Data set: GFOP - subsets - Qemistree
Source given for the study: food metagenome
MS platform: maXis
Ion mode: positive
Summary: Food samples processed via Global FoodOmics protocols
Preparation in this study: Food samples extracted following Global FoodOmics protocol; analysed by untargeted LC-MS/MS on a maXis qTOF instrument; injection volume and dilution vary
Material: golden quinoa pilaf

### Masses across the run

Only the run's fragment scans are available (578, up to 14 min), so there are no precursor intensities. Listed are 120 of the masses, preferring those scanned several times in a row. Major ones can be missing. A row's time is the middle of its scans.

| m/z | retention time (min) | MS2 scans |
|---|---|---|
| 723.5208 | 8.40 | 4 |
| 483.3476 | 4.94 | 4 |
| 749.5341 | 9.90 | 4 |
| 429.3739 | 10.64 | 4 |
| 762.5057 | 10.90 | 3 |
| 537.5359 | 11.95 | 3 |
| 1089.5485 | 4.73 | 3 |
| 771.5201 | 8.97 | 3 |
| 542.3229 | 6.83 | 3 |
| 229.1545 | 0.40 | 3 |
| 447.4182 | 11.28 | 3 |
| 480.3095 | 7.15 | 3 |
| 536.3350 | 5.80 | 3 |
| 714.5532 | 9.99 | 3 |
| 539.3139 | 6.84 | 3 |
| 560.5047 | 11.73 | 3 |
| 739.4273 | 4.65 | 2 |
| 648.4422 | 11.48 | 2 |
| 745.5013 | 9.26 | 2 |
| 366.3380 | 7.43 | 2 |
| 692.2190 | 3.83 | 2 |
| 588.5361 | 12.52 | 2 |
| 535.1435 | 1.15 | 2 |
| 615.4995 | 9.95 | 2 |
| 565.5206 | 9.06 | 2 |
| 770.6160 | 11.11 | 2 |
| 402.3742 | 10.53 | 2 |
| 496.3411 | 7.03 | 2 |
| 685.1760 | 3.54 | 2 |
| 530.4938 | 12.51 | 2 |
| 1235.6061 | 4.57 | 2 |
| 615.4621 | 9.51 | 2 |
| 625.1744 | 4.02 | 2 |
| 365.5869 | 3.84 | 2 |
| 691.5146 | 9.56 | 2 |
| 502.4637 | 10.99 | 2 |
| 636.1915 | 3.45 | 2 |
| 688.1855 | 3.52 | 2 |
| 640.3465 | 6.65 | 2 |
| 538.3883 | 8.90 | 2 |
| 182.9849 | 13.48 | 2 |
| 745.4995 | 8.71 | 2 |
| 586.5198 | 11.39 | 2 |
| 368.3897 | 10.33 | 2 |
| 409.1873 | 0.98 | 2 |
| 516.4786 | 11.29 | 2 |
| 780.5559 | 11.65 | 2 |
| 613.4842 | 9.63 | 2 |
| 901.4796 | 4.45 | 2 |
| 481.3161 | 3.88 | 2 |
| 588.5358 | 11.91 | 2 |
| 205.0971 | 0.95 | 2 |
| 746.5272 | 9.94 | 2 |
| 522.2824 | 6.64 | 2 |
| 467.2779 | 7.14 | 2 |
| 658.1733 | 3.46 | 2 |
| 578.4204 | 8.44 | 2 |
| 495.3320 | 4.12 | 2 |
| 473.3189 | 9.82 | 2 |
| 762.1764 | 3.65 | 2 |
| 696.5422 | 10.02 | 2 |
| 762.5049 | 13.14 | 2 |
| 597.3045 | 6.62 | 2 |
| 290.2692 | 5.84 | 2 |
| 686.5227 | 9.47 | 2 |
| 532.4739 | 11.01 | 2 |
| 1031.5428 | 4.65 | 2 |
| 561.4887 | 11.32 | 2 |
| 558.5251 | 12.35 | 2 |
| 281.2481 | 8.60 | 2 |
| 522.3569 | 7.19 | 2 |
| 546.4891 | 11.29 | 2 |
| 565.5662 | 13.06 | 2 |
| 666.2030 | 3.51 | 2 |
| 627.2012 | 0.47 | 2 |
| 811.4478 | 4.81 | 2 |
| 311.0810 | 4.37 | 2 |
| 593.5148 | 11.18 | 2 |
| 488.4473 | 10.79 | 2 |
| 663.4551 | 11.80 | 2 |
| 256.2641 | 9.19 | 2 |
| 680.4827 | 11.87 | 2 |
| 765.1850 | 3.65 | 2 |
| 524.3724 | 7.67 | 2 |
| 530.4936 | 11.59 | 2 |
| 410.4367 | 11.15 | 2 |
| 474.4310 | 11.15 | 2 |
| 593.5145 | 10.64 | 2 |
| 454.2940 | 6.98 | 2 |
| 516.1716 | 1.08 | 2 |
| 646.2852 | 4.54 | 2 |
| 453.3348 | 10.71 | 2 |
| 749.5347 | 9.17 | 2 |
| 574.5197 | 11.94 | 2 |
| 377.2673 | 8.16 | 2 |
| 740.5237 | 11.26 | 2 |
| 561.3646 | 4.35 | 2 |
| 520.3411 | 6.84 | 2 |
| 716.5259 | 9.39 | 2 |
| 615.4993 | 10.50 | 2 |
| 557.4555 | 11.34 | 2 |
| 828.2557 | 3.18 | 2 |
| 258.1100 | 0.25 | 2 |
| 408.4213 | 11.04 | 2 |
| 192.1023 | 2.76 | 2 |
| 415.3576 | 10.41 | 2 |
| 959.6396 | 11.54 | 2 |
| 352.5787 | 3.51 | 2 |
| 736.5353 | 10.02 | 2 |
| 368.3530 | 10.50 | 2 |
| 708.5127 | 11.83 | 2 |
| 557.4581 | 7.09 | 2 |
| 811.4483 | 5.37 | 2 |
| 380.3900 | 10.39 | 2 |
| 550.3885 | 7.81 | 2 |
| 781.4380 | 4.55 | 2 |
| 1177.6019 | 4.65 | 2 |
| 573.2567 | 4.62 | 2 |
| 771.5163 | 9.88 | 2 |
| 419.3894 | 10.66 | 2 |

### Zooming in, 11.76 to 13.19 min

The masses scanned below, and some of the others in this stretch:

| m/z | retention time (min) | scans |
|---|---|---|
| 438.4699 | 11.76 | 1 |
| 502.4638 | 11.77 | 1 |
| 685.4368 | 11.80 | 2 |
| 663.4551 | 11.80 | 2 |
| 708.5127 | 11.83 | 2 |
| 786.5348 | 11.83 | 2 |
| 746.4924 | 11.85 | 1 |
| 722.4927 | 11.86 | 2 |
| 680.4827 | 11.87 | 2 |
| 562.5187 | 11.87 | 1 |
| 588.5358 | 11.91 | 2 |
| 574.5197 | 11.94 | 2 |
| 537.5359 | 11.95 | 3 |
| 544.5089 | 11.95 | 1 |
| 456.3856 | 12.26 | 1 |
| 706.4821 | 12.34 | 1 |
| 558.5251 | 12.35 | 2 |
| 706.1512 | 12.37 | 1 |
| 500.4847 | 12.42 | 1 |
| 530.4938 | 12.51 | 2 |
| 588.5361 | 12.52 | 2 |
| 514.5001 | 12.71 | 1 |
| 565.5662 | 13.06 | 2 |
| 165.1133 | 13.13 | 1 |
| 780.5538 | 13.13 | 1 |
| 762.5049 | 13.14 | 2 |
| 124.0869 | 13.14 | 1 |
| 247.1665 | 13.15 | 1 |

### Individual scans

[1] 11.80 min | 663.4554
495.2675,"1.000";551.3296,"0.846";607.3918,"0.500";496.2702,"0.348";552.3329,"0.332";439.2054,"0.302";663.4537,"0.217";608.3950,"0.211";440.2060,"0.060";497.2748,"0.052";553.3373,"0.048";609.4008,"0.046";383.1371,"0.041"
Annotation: Tris(2,4-di-tert-butylphenyl)phosphate, C42H63O4P, [M+H]+, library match (level 2). SMILES c1(C(C)(C)C)ccc(OP(=O)(Oc2ccc(C(C)(C)C)cc2C(C)(C)C)Oc2ccc(C(C)(C)C)cc2C(C)(C)C)c(C(C)(C)C)c1. (Organic acids and derivatives > Organic phosphoric acids and derivatives).
Annotated peaks: 439.2054 C26H32O4P+; 495.2675 C30H40O4P+; 551.3296 C34H48O4P+; 607.3918 C38H56O4P+ (loss of C4H8); 663.4537 precursor

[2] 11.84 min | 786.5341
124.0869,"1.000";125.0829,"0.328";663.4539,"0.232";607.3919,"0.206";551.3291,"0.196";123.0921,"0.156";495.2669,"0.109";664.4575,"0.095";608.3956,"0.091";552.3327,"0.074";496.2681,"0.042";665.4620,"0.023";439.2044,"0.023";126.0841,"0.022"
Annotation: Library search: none. Formula: undetermined. By mass alone: 124.0869 C6H10N3+, 123.0921 C7H11N2+.

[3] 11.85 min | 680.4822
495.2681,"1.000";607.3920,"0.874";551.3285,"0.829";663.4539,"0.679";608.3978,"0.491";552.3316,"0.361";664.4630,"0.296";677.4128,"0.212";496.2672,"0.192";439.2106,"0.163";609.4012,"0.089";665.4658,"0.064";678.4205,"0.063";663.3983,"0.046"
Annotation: Comes out with scan 1, and the two masses fit one molecule, C42H63O4P, as [M+H]+ there and [M+NH4]+ here. [M+NH4]+ of C42H63O4P, probably Tris(2,4-di-tert-butylphenyl)phosphate, CC(C)(C)c1ccc(OP(=O)(Oc2ccc(C(C)(C)C)cc2C(C)(C)C)Oc2ccc(C(C)(C)C)cc2C(C)(C)C)c(C(C)(C)C)c1. (p = 0.80). Likely class: Organic phosphoric acids and derivatives.
Annotated peaks: 495.2681 C30H40O4P+; 551.3285 C34H48O4P+; 607.3920 C38H56O4P+ (loss of C4H11N); 608.3978 C38H57O4P+•; 663.4539 C42H64O4P+ (loss of NH3); 664.4630 C42H65O4P+•
Chance of each structure for C42H63O4P [M+NH4]+: Tris(2,4-di-tert-butylphenyl)phosphate, CC(C)(C)c1ccc(OP(=O)(Oc2ccc(C(C)(C)C)cc2C(C)(C)C)Oc2ccc(C(C)(C)C)cc2C(C)(C)C)c(C(C)(C)C)c1 0.80; not listed 0.20

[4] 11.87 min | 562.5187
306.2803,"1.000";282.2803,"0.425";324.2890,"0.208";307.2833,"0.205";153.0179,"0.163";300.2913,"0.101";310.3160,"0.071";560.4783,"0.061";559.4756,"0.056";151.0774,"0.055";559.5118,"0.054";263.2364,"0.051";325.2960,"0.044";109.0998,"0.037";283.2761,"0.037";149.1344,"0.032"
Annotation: Likely formula C36H67NO3 ([M+H]+, ion C36H68NO3+). (p = 0.71).
Annotated peaks: 263.2364 C18H31O+; 282.2803 C18H36NO+; 300.2913 C18H38NO2+; 306.2803 C20H36NO+; 324.2890 C20H38NO2+
Chance of each structure for C36H67NO3 [M+H]+: CCCCCC=CCC=CCCCCCCCC(=O)NCCOC(=O)CCCCCCCCCCCCCCC (in silico) 0.15; 2-(hexadecanoylamino)ethyl (9Z,12Z)-octadeca-9,12-dienoate, CCCCCC=CCC=CCCCCCCCC(=O)OCCNC(=O)CCCCCCCCCCCCCCC 0.03; not listed 0.82

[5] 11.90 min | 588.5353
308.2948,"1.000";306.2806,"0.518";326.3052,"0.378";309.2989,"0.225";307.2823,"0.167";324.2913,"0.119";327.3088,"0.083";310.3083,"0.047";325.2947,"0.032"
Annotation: Likely formula C38H69NO3 ([M+H]+, ion C38H70NO3+). (p = 0.84).
Annotated peaks: 306.2806 C20H36NO+; 308.2948 C20H38NO+; 324.2913 C20H38NO2+; 326.3052 C20H40NO2+
Chance of each structure for C38H69NO3 [M+H]+: CCCCCC=CCC=CCCCCCCCC(=O)NCCOC(=O)CCCCCCCC=CCCCCCCCC (in silico) 0.14; not listed 0.86

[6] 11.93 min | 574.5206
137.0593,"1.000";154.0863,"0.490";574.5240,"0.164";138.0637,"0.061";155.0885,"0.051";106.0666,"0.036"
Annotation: C37H67NO3, [M+H]+, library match (level 2). SMILES CCCCCCCCCCCCCCCCCCCCCCCCCCCCC(=O)NCCc1ccc(O)c(O)c1 Chain, branch and double-bond positions are not determined.
Annotated peaks: 137.0593 C8H9O2+; 154.0863 C8H12NO2+; 574.5240 precursor

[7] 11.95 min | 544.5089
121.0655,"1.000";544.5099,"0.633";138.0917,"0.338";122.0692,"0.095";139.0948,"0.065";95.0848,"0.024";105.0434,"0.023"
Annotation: [M+H]+ of C36H65NO2; a weak lead is N-[2-(4-hydroxyphenyl)ethyl]octacosanamide, CCCCCCCCCCCCCCCCCCCCCCCCCCCC(=O)NCCc1ccc(O)cc1 or something close to it. (p = 0.56). Likely class: Phenols.
Annotated peaks: 121.0655 C8H9O+; 138.0917 C8H12NO+; 544.5099 precursor

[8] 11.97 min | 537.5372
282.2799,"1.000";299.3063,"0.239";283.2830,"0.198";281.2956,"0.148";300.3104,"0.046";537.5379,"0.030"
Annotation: [M+H]+ of C34H68N2O2; a weak lead is N-[2-(hexadecanoylamino)ethyl]hexadecanamide, CCCCCCCCCCCCCCCC(=O)NCCNC(=O)CCCCCCCCCCCCCCC or something close to it. (p = 0.68). Likely class: Fatty Acyls.
Annotated peaks: 281.2956 C18H37N2+; 282.2799 C18H36NO+; 299.3063 C18H39N2O+; 537.5379 precursor

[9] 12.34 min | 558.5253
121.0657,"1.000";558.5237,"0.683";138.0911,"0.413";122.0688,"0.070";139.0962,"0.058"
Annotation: Ion formula C37H68NO2+; adduct and structure open. (p = 1.00). Likely class: Phenols.
Annotated peaks: 121.0657 C8H9O+; 138.0911 C8H12NO+; 558.5237 precursor

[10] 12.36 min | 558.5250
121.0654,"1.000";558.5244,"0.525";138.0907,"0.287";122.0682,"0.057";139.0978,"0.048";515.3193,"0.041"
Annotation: Level 2: C37H67NO2 | [M+H]+ | C(CCCCCCCCCCCCCCCCC)CCCCCCCCCCC(=O)NCCc1ccc(O)cc1 Chain, branch and double-bond positions are not determined.
Annotated peaks: 121.0654 C8H9O+; 138.0907 C8H12NO+; 558.5244 precursor

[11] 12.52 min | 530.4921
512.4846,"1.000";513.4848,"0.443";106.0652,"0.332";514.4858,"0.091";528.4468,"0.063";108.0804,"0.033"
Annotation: Likely formula C35H63NO2 ([M+H]+, ion C35H64NO2+). (p = 0.78).
Annotated peaks: 106.0652 C7H8N+; 512.4846 C35H62NO+ (loss of H2O)

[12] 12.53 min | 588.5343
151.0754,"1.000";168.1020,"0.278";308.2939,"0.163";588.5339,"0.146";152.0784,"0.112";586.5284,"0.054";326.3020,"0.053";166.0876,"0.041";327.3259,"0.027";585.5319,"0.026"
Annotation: Likely formula C38H69NO3 ([M+H]+, ion C38H70NO3+). (p = 0.84). Likely class: Phenols.
Annotated peaks: 151.0754 C9H11O2+; 168.1020 C9H14NO2+; 308.2939 C20H38NO+
Chance of each structure for C38H69NO3 [M+H]+: CCCCCCCCCCCCCCCCCCCCCCCCCCCCC(=O)NCCc1ccc(O)c(OC)c1 (in silico) 0.14; CCCCCCCCCCCCCCCCCCCCCCCCCCCCC(=O)NCCc1ccc(OC)c(O)c1 (in silico) 0.03; not listed 0.83

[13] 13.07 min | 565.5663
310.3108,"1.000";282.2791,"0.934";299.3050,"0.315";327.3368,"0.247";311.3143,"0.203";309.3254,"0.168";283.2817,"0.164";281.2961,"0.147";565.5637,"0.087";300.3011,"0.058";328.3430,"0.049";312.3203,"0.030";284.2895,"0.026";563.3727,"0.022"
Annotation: [M+H]+ of C36H72N2O2; a weak lead is N-[2-(hexadecanoylamino)ethyl]octadecanamide, CCCCCCCCCCCCCCCCCC(=O)NCCNC(=O)CCCCCCCCCCCCCCC or something close to it. (p = 0.64). Likely class: Fatty Acyls.
Annotated peaks: 281.2961 C18H37N2+; 282.2791 C18H36NO+; 299.3050 C18H39N2O+; 309.3254 C20H41N2+; 310.3108 C20H40NO+; 327.3368 C20H43N2O+; 565.5637 precursor

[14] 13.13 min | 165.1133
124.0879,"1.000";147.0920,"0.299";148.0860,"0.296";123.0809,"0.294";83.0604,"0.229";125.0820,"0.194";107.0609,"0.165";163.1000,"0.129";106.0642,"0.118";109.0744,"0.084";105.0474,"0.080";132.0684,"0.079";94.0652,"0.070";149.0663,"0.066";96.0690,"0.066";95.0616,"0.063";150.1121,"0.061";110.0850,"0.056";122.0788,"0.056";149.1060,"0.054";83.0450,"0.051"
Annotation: Ion formula C8H13N4+; adduct and structure open. A better scan would help confirm this. (p = 0.98).
Annotated peaks: 83.0604 C4H7N2+ (loss of C4H6N2); 94.0652 C6H8N+ (loss of C2H5N3); 107.0609 C6H7N2+ (loss of C2H6N2); 124.0879 C6H10N3+ (loss of C2H3N); 125.0820 C5H9N4+ (loss of C3H4)

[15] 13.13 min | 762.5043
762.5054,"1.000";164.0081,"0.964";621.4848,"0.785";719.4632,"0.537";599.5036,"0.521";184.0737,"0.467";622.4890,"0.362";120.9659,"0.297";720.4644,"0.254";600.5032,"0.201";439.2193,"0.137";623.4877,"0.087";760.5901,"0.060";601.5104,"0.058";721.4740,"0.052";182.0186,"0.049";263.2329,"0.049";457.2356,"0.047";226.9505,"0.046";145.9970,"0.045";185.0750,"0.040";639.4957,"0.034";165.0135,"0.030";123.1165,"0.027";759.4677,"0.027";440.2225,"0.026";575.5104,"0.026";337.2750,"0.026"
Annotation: Ion formula C41H74NNaO8P+; adduct and structure open. (p = 0.95). Likely class: Glycerophospholipids.
Annotated peaks: 145.9970 C2H6NNaO3P+; 164.0081 C2H8NNaO4P+; 182.0186 C2H10NNaO5P+; 457.2356 C23H38O7P+; 621.4848 C39H66NaO4+; 719.4632 C39H69NaO8P+ (loss of C2H5N); 762.5054 precursor

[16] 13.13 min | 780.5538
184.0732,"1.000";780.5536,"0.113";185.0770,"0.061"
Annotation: phosphatidylcholine; PC 36:5; C44H78NO8P; [M+H]+.
Annotated peaks: 184.0732 C5H15NO4P+; 780.5536 precursor

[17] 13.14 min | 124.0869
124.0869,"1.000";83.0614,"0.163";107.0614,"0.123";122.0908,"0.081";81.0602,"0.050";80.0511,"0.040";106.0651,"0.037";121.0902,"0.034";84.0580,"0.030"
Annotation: Ion formula C6H10N3+; adduct and structure open. A better scan would help confirm this. (p = 0.96).
Annotated peaks: 83.0614 C4H7N2+ (loss of C2H3N); 107.0614 C6H7N2+ (loss of NH3); 124.0869 precursor

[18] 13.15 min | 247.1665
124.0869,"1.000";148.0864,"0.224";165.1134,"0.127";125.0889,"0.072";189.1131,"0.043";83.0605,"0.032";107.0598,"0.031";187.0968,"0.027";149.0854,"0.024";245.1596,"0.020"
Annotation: Best ion formula, uncertain: C12H19N6+. (p = 0.74).
Annotated peaks: 124.0869 C6H10N3+; 148.0864 C8H10N3+ (loss of C4H9N3); 165.1134 C8H13N4+ (loss of C4H6N2); 189.1131 C10H13N4+ (loss of C2H6N2)

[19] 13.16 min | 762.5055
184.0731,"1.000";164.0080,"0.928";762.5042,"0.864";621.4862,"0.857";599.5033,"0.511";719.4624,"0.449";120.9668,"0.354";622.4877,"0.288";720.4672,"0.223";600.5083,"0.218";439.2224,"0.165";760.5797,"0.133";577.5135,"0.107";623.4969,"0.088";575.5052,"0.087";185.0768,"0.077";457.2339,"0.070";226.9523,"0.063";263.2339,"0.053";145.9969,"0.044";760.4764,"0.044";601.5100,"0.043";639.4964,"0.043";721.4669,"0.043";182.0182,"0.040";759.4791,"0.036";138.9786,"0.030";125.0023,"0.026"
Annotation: Ion formula C41H74NNaO8P+; adduct and structure open. (p = 0.95). Likely class: Glycerophospholipids.
Annotated peaks: 164.0080 C2H8NNaO4P+; 263.2339 C16H32NaO+; 439.2224 C21H37NaO6P+; 575.5052 C37H67O4+; 719.4624 C39H69NaO8P+ (loss of C2H5N); 762.5042 precursor

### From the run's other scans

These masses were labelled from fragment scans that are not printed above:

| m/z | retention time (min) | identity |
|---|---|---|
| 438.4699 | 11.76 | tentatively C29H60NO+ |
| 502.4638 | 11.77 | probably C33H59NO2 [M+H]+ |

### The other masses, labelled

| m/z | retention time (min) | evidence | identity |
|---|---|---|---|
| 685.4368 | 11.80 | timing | probably [M+Na]+ of the molecule that gives 663.4551 (putatively Tris(2,4-di-tert-butylphenyl)phosphate), usually a lab contaminant |
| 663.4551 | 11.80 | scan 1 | putatively Tris(2,4-di-tert-butylphenyl)phosphate, C42H63O4P [M+H]+, usually a lab contaminant |
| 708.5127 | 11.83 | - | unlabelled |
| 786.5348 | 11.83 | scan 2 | unlabelled |
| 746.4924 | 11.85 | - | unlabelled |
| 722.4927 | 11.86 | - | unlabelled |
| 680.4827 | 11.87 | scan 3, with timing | probably [M+NH4]+ of the molecule that gives 663.4551 (putatively Tris(2,4-di-tert-butylphenyl)phosphate), usually a lab contaminant |
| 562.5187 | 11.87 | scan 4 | probably C36H67NO3 [M+H]+ |
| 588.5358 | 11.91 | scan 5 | probably C38H69NO3 [M+H]+ |
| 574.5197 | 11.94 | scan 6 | putatively CCCCCCCCCCCCCCCCCCCCCCCCCCCCC(=O)NCCc1ccc(O)c(O)c1 or an isomer, C37H67NO3 [M+H]+ |
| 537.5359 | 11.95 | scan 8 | tentatively N-[2-(hexadecanoylamino)ethyl]hexadecanamide or an isomer, C34H68N2O2 [M+H]+, usually a lab contaminant |
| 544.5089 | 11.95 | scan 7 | tentatively N-[2-(4-hydroxyphenyl)ethyl]octacosanamide or an isomer, C36H65NO2 [M+H]+ |
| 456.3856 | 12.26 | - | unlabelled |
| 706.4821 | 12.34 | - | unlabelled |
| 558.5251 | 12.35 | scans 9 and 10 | putatively CCCCCCCCCCCCCCCCCCCCCCCCCCCCC(=O)NCCc1ccc(O)cc1 or an isomer, C37H67NO2 [M+H]+ |
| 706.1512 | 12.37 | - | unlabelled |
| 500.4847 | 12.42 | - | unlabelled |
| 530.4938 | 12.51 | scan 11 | probably C35H63NO2 [M+H]+ |
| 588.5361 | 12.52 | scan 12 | probably C38H69NO3 [M+H]+ |
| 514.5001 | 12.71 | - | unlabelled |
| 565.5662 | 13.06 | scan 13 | tentatively N-[2-(hexadecanoylamino)ethyl]octadecanamide or an isomer, C36H72N2O2 [M+H]+, usually a lab contaminant |
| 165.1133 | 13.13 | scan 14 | probably C8H13N4+ |
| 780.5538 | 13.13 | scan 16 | PC 36:5, C44H78NO8P [M+H]+ |
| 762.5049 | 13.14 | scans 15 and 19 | C41H74NNaO8P+ |
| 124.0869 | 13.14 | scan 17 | probably C6H10N3+ |
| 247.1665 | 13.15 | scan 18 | tentatively C12H19N6+ |

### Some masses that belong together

- At 11.80 min, 3 masses probably come from one molecule, putatively Tris(2,4-di-tert-butylphenyl)phosphate (C42H63O4P), usually a lab contaminant: 663.4551 [M+H]+, 685.4368 [M+Na]+ and 680.4827 [M+NH4]+.